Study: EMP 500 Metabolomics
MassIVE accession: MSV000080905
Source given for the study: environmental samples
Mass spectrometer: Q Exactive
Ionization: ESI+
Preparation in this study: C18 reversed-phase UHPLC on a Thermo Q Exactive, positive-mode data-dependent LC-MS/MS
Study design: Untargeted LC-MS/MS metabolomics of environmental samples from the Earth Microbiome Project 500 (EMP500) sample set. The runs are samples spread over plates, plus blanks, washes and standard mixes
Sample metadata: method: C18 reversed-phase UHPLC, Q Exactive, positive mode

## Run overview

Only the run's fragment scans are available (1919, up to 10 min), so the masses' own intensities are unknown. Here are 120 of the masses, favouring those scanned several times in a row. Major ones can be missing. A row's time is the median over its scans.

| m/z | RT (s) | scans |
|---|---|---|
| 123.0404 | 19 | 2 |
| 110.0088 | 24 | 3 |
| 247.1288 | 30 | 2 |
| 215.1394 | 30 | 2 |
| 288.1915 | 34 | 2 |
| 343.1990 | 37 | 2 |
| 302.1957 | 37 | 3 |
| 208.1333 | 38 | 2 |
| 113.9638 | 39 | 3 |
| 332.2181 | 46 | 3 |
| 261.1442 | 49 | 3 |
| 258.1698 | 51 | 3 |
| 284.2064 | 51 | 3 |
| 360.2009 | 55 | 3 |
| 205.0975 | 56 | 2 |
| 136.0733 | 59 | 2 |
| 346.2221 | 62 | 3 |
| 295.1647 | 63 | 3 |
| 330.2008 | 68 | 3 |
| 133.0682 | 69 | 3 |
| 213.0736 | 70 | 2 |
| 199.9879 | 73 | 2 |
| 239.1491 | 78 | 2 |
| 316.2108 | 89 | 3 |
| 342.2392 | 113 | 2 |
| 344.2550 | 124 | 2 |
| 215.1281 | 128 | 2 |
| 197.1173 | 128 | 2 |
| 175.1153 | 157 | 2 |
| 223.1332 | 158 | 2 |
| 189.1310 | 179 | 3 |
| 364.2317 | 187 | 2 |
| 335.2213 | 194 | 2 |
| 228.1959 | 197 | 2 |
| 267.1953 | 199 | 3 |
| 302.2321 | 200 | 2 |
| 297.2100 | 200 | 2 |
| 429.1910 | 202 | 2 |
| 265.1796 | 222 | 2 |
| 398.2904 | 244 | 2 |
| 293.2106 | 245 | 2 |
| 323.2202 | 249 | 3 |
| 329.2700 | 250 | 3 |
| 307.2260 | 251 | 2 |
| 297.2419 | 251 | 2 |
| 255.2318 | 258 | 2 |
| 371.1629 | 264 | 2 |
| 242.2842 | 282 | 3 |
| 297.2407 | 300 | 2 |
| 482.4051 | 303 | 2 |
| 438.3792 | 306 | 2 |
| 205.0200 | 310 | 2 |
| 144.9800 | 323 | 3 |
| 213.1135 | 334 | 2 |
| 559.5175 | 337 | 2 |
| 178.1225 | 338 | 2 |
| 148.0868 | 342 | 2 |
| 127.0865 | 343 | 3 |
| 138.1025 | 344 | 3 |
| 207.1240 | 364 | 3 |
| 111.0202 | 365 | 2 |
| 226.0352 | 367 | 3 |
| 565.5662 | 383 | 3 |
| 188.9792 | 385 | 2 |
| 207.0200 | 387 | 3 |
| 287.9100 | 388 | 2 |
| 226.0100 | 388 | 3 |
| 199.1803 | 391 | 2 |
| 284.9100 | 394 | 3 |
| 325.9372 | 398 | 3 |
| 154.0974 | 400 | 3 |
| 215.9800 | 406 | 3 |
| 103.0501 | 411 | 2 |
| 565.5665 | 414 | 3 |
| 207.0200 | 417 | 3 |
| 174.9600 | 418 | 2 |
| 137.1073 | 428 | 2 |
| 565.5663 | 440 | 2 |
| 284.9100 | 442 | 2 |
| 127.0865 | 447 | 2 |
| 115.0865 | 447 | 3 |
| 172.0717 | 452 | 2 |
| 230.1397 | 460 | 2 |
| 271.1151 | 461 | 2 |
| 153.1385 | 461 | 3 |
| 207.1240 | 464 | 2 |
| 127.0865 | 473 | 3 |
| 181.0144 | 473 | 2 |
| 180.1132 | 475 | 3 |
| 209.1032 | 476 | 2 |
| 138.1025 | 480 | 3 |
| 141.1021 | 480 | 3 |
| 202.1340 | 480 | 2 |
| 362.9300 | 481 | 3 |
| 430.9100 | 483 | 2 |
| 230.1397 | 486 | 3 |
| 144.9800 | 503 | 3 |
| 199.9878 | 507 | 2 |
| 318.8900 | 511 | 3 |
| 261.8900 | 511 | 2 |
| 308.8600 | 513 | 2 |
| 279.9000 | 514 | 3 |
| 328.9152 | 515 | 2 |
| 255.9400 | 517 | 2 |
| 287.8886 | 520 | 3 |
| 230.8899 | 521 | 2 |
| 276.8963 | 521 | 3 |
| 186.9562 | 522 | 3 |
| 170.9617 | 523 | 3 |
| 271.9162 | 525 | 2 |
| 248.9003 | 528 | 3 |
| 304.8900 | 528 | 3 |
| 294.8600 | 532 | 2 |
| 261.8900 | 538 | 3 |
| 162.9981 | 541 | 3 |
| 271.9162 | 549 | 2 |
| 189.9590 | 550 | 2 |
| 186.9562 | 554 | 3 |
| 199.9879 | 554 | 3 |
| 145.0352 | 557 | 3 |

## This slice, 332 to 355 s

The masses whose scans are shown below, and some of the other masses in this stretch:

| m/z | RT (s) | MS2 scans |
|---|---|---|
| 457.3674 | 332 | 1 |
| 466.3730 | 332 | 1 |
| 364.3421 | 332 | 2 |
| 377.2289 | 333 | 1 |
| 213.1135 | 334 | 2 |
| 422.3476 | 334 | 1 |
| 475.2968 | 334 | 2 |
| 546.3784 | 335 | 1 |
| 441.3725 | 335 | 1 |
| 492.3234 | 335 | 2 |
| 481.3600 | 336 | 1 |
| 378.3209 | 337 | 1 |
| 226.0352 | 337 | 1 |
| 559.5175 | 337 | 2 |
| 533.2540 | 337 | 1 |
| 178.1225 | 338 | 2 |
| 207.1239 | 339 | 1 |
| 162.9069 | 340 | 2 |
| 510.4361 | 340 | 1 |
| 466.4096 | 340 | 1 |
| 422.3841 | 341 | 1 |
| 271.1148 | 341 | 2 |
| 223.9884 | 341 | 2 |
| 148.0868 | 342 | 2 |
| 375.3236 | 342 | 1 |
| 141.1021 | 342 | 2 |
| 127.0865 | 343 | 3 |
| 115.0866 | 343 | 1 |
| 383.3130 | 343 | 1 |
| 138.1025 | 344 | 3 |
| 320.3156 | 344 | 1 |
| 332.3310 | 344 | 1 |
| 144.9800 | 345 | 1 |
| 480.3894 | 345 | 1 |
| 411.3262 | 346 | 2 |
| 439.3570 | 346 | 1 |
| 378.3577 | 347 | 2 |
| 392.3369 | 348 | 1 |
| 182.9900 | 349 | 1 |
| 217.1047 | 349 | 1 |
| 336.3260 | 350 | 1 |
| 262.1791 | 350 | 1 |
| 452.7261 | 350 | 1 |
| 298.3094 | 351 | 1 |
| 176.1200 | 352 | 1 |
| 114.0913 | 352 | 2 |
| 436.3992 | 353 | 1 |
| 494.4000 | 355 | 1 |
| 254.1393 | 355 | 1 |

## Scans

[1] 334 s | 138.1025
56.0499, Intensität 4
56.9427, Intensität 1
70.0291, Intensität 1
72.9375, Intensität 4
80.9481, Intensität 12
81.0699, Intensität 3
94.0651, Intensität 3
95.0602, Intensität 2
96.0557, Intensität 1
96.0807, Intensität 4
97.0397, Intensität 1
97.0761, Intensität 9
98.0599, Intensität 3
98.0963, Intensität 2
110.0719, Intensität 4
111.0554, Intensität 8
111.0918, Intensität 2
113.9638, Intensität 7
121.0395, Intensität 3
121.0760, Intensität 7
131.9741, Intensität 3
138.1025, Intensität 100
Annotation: Best ion formula, uncertain: C7H12N3+.

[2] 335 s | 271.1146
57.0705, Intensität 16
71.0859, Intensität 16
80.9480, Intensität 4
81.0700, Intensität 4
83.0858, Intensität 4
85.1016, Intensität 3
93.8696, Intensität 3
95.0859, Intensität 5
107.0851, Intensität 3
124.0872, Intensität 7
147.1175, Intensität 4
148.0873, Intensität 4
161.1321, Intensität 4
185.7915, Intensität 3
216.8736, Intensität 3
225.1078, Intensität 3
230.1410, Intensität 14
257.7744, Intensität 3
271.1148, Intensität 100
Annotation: Reads as inorganic or metal-containing ion. A better scan would help confirm this. Confidence 0.73.

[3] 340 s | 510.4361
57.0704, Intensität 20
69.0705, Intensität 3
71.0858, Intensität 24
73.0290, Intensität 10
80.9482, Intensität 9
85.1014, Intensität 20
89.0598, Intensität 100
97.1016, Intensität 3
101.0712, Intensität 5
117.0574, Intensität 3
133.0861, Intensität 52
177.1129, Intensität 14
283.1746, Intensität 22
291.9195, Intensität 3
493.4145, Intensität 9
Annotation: [M+NH4]+ of C27H56O7; a weak lead is CCCCCCCCCCCCCCCOCCOCCOCCOCCOCCOCCO or something close to it. Confidence 0.53.
Peaks:
  283.1746 C12H27O7+
  85.1014 C6H13+
  73.0290 C3H5O2+
  71.0858 C5H11+
  57.0704 C4H9+
Possible structures for C27H56O7 [M+NH4]+ (probability):
  CCCCCCCCCCCCCCCOCCOCCOCCOCCOCCOCCO (0.48)
  something else (0.52)

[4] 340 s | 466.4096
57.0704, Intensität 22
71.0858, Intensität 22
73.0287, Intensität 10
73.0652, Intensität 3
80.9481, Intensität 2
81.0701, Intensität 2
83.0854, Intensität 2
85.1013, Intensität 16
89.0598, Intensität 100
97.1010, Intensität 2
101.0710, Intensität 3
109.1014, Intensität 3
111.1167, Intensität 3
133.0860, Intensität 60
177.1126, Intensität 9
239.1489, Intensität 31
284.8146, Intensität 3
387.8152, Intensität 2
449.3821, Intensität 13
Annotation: [M+NH4]+ of C25H52O6; a weak lead is CCCCCCCCCCCCCCCOCCOCCOCCOCCOCCO or something close to it. Confidence 0.57.
Peaks:
  449.3821 C25H53O6+ (NH3 lost)
  239.1489 C10H23O6+
  85.1013 C6H13+
  73.0287 C3H5O2+
  71.0858 C5H11+
  57.0704 C4H9+

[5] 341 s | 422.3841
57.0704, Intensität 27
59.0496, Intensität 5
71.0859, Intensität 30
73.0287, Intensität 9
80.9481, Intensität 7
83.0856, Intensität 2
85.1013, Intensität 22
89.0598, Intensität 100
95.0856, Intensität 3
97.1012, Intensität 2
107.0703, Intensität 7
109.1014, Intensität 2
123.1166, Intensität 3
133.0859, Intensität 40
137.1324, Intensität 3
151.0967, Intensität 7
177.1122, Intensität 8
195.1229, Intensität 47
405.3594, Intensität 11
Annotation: Likely 2-[2-[2-(2-pentadecoxyethoxy)ethoxy]ethoxy]ethanol, CCCCCCCCCCCCCCCOCCOCCOCCOCCO or a close isomer (C23H48O5, [M+NH4]+). Confidence 0.70.
Peaks:
  405.3594 C23H49O5+ (NH3 lost)
  195.1229 C8H19O5+
  151.0967 C6H15O4+
  107.0703 C4H11O3+
  85.1013 C6H13+
  73.0287 C3H5O2+
  71.0859 C5H11+
  59.0496 C3H7O+
  57.0704 C4H9+

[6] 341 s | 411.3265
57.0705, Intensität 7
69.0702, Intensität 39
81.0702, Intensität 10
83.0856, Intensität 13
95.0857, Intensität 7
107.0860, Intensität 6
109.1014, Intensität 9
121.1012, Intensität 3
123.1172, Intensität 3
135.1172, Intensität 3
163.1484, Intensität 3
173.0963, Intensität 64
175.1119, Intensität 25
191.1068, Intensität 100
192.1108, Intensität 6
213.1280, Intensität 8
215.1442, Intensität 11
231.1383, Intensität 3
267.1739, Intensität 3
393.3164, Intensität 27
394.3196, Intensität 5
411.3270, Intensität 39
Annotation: [M+H]+ of C28H42O2; a weak lead is CC(C)C(C)C=CC(C)C1CCC2C3=C(CCC21C)C1(C)CCC(O)CC1=CC3=O or something close to it. Confidence 0.50.
Peaks:
  411.3270 precursor
  393.3164 C28H41O+ (H2O lost)
  215.1442 C15H19O+ (C13H24O lost)
  213.1280 C15H17O+ (C13H26O lost)
  191.1068 C12H15O2+
  175.1119 C12H15O+
  173.0963 C12H13O+
  109.1014 C8H13+
  107.0860 C8H11+
  95.0857 C7H11+
  83.0856 C6H11+
  81.0702 C6H9+
  69.0702 C5H9+
  57.0705 C4H9+
Possible structures (probability):
  CC(C)C(C)C=CC(C)C1CCC2C3=C(CCC21C)C1(C)CCC(O)CC1=CC3=O as [M+H]+ (0.36)
  Ergosterol peroxide, CC(C)C(C)C=CC(C)C1CCC2C1(C)CCC1C23C=CC2(CC(O)CCC12C)OO3 as [M+H-H2O]+ (0.05)
  something else (0.59)

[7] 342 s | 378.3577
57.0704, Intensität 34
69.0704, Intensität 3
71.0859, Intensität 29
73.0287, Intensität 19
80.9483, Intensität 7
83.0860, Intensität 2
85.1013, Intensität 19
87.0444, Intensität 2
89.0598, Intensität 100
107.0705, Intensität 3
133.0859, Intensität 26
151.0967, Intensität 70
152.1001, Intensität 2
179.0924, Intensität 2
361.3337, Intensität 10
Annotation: Likely 2-[2-(2-pentadecoxyethoxy)ethoxy]ethanol, CCCCCCCCCCCCCCCOCCOCCOCCO or a close isomer (C21H44O4, [M+NH4]+). Confidence 0.70.
Peaks:
  361.3337 C21H45O4+ (NH3 lost)
  151.0967 C6H15O4+
  85.1013 C6H13+
  73.0287 C3H5O2+
  71.0859 C5H11+
  57.0704 C4H9+

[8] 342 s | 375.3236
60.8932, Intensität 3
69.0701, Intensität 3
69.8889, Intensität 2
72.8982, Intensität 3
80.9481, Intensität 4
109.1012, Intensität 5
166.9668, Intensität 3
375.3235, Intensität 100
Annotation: The ion is C23H44NaO2+. This ion alone may not settle the call.

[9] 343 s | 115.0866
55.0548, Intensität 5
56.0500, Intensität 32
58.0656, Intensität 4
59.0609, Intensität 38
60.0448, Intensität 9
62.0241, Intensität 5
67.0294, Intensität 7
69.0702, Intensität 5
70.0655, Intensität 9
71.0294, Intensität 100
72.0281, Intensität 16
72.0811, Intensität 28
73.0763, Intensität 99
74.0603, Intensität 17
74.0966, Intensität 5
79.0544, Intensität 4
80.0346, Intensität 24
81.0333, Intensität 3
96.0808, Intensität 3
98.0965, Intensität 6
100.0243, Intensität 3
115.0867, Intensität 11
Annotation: Likely formula C5H10N2O ([M+H]+, ion C5H11N2O+). Confidence 0.89.
Peaks:
  115.0867 precursor
  74.0603 C3H8NO+ (C2H3N lost)
  73.0763 C3H9N2+ (C2H2O lost)
  72.0811 C4H10N+ (HNCO lost)
  70.0655 C4H8N+ (CH3NO lost)
  67.0294 C3H3N2+
  60.0448 C2H6NO+ (C3H5N lost)
  59.0609 C2H7N2+ (C3H4O lost)
  56.0500 C3H6N+ (C2H5NO lost)
  55.0548 C4H7+ (CH4N2O lost)
Possible structures for C5H10N2O [M+H]+ (probability):
  N-(1-aminopropylidene)acetamide, CCC(N)=NC(C)=O (0.06)
  N-ethanimidoyl-N-methylacetamide, CC(=N)N(C)C(C)=O (0.05)
  something else (0.89)

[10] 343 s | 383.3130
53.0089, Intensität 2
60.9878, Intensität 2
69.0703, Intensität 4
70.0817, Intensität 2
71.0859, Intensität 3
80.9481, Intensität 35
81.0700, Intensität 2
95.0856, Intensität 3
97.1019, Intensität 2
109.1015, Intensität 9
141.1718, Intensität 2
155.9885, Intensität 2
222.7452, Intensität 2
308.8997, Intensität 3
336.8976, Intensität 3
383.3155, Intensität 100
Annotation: Elutes with scan 7, and together they fit one molecule, C21H44O4, as [M+NH4]+ there and [M+Na]+ here. So this ion is probably C21H44NaO4+.

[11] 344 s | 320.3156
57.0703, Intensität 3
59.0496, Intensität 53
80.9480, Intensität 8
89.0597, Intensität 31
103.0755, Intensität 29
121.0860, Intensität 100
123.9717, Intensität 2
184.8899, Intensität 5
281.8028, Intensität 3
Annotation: Likely 1-[2-(2-methoxyethoxy)ethoxy]tridecane, CCCCCCCCCCCCCOCCOCCOC or a close isomer (C18H38O3, [M+NH4]+). Confidence 0.72.
Peaks:
  121.0860 C5H13O3+ (C13H29N lost)
  103.0755 C5H11O2+
  59.0496 C3H7O+

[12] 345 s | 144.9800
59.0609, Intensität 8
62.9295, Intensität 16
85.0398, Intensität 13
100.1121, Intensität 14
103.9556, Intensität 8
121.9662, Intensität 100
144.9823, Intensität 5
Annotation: Reads as inorganic or metal-containing ion. A better scan would help confirm this. Confidence 0.73.

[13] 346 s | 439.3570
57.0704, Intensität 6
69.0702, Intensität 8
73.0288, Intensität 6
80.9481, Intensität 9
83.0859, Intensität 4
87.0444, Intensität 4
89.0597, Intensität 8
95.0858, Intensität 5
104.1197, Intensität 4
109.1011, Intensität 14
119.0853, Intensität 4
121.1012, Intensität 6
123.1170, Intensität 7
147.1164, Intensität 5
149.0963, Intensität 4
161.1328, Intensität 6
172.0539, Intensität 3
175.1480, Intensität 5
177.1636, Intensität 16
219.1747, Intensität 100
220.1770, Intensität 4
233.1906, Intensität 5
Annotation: The ion is C30H47O2+. Confidence 1.00.
Peaks:
  233.1906 C16H25O+
  219.1747 C15H23O+
  177.1636 C13H21+
  175.1480 C13H19+
  161.1328 C12H17+
  149.0963 C10H13O+
  147.1164 C11H15+
  123.1170 C9H15+
  121.1012 C9H13+
  119.0853 C9H11+
  109.1011 C8H13+
  95.0858 C7H11+
  87.0444 C4H7O2+
  73.0288 C3H5O2+
  69.0702 C5H9+
  57.0704 C4H9+

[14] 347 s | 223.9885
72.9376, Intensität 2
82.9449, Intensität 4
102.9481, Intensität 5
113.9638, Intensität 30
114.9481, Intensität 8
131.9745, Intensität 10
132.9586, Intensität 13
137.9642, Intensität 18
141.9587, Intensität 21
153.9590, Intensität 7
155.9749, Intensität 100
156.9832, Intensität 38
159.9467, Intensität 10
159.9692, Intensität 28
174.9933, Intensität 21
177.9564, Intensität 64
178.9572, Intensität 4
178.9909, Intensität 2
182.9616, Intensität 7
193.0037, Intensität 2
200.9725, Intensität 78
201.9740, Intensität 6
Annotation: Reads as inorganic or metal-containing ion. Confidence 0.80.

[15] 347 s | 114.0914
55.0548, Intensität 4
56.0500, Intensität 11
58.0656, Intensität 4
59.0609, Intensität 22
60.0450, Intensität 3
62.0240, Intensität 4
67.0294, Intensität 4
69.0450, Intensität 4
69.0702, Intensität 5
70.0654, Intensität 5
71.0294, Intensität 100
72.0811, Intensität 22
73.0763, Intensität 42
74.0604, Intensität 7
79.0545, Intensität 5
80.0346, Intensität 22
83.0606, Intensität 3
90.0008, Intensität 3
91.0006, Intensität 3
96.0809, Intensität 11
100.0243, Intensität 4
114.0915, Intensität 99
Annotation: Best ion formula, uncertain: C6H12NO+. Much of the strong signal is not assigned to this ion.

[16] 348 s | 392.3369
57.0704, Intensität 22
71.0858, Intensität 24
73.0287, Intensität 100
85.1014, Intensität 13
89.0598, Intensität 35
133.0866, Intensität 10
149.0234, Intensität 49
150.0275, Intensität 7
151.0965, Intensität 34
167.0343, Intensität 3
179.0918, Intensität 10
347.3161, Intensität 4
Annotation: Likely formula C21H42O5 ([M+NH4]+, ion C21H46NO5+). Confidence 0.78.
Peaks:
  179.0918 C7H15O5+
  151.0965 C6H15O4+
  85.1014 C6H13+
  73.0287 C3H5O2+
  71.0858 C5H11+
  57.0704 C4H9+
Possible structures for C21H42O5 [M+NH4]+ (probability):
  CCCCCCCCCCCCCCOCCOCCOCCOC=O (in silico) (0.19)
  something else (0.81)

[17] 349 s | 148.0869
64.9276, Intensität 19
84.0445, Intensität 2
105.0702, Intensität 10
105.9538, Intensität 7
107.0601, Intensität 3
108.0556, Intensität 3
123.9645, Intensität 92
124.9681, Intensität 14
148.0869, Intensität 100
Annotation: The ion is C8H10N3+. A better scan would help confirm this. Much of the strong signal is not assigned to this ion.

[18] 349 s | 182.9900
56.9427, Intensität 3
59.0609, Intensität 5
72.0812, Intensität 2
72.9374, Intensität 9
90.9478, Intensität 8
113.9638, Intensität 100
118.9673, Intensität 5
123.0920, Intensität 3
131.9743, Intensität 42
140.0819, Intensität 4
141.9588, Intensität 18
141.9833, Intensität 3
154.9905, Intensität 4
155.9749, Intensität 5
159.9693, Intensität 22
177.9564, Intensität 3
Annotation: Reads as inorganic or metal-containing ion. Confidence 0.80.

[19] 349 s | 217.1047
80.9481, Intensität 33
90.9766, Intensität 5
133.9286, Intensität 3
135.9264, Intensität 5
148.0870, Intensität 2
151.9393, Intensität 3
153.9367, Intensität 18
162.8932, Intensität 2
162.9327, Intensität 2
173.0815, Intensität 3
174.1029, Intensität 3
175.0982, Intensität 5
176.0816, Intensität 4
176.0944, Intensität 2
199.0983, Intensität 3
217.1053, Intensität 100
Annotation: Reads as inorganic or metal-containing ion. Confidence 0.80.

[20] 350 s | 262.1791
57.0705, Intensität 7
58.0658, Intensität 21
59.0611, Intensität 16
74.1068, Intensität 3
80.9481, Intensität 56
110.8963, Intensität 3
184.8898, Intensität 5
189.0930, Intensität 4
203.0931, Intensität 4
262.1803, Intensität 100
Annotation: Best ion formula, uncertain: C16H24NO2+. A better scan would help confirm this.

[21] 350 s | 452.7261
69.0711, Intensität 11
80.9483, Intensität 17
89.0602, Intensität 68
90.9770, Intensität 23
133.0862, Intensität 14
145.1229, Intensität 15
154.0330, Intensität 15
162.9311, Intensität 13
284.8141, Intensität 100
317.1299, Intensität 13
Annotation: Fragments with one fitting formula: 145.1229 C8H17O2+, 89.0602 C4H9O2+, 69.0711 C5H9+. Formula: undetermined. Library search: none.

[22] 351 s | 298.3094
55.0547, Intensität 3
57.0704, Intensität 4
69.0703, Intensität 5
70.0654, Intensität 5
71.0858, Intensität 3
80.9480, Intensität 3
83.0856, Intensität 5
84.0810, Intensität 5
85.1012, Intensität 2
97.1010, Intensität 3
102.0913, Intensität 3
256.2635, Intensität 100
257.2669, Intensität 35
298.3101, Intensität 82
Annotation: Likely formula C19H39NO ([M+H]+, ion C19H40NO+). Confidence 0.85.
Peaks:
  298.3101 precursor
  256.2635 C16H34NO+ (C3H6 lost)
  84.0810 C5H10N+
  83.0856 C6H11+
  70.0654 C4H8N+
  69.0703 C5H9+
  57.0704 C4H9+

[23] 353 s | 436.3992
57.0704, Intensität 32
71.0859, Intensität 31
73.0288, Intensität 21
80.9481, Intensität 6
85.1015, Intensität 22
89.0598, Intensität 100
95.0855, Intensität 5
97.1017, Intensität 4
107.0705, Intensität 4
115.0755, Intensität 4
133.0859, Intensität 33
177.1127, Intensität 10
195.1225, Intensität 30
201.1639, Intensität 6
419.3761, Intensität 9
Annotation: Likely formula C24H50O5 ([M+NH4]+, ion C24H54NO5+). Confidence 0.97.
Peaks:
  419.3761 C24H51O5+ (NH3 lost)
  201.1639 C15H21+
  195.1225 C8H19O5+
  115.0755 C6H11O2+
  97.1017 C7H13+
  95.0855 C7H11+
  85.1015 C6H13+
  73.0288 C3H5O2+
  71.0859 C5H11+
  57.0704 C4H9+
Possible structures for C24H50O5 [M+NH4]+ (probability):
  2-[2-[2-(2-hexadecoxyethoxy)ethoxy]ethoxy]ethanol, CCCCCCCCCCCCCCCCOCCOCCOCCOCCO (0.43)
  something else (0.57)

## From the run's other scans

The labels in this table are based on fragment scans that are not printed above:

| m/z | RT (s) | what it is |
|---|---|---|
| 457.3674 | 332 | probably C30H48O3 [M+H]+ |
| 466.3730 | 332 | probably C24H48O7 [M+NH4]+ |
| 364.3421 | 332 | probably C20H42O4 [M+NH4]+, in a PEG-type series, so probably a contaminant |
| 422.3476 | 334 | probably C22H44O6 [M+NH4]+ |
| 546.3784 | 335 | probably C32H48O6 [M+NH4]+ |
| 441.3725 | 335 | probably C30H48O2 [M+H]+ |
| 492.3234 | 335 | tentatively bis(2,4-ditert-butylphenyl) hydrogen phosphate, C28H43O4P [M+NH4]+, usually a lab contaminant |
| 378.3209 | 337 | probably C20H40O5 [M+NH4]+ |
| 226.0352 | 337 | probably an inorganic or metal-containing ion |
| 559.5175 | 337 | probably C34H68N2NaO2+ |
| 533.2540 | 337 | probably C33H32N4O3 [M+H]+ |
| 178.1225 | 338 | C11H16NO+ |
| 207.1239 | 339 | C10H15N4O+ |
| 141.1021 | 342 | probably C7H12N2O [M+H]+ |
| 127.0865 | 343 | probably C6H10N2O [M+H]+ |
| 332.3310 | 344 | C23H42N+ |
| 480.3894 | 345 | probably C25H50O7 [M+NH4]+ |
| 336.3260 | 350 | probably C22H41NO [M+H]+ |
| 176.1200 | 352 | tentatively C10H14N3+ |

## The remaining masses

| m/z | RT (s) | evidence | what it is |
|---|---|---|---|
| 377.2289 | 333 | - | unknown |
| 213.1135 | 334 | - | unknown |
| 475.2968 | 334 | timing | probably [M+H]+ of the molecule that gives 492.3234 (C28H43O4P), usually a lab contaminant |
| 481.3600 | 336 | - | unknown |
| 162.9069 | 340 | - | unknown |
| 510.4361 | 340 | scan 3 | tentatively CCCCCCCCCCCCCCCOCCOCCOCCOCCOCCOCCO or an isomer, C27H56O7 [M+NH4]+, usually a lab contaminant |
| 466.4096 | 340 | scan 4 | tentatively CCCCCCCCCCCCCCCOCCOCCOCCOCCOCCO or an isomer, C25H52O6 [M+NH4]+, usually a lab contaminant |
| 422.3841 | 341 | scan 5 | likely 2-[2-[2-(2-pentadecoxyethoxy)ethoxy]ethoxy]ethanol or an isomer, C23H48O5 [M+NH4]+, usually a lab contaminant |
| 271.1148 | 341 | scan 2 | probably an inorganic or metal-containing ion |
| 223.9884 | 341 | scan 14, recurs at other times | probably an inorganic or metal-containing ion (perhaps background, or a peak's tail) |
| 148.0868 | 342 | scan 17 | probably C8H10N3+ (the spectrum may be mixed) |
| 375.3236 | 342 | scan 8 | probably C23H44NaO2+ |
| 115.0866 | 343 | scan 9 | probably C5H10N2O [M+H]+ |
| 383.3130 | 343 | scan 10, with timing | probably [M+Na]+ of the molecule that gives 378.3577 (likely 2-[2-(2-pentadecoxyethoxy)ethoxy]ethanol or an isomer), usually a lab contaminant |
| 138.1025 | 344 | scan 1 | tentatively C7H12N3+ |
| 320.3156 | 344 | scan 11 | likely 1-[2-(2-methoxyethoxy)ethoxy]tridecane or an isomer, C18H38O3 [M+NH4]+, though it lies in a PEG-type series |
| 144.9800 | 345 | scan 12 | probably an inorganic or metal-containing ion |
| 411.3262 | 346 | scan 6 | tentatively CC(C)C(C)C=CC(C)C1CCC2C3=C(CCC21C)C1(C)CCC(O)CC1=CC3=O or an isomer, C28H42O2 [M+H]+ |
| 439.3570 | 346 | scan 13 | C30H47O2+ |
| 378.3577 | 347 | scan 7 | likely 2-[2-(2-pentadecoxyethoxy)ethoxy]ethanol or an isomer, C21H44O4 [M+NH4]+, usually a lab contaminant |
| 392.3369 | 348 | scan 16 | probably C21H42O5 [M+NH4]+ |
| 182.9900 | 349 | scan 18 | probably an inorganic or metal-containing ion |
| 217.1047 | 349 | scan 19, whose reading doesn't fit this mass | unknown |
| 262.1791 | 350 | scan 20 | tentatively C16H24NO2+ |
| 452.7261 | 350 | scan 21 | unknown |
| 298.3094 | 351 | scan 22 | probably C19H39NO [M+H]+ |
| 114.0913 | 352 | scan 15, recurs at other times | tentatively C6H12NO+ (the spectrum may be mixed) (perhaps background, or a peak's tail) |
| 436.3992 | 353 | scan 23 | probably C24H50O5 [M+NH4]+ |
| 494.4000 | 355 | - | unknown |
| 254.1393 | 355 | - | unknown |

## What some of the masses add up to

- At 335 s, 2 masses probably come from one molecule, tentatively bis(2,4-ditert-butylphenyl) hydrogen phosphate (C28H43O4P), usually a lab contaminant: 492.3234 [M+NH4]+ and 475.2968 [M+H]+.
- At 347 s, 2 masses probably come from one molecule, likely 2-[2-(2-pentadecoxyethoxy)ethoxy]ethanol or an isomer (C21H44O4), usually a lab contaminant: 378.3577 [M+NH4]+ and 383.3130 [M+Na]+.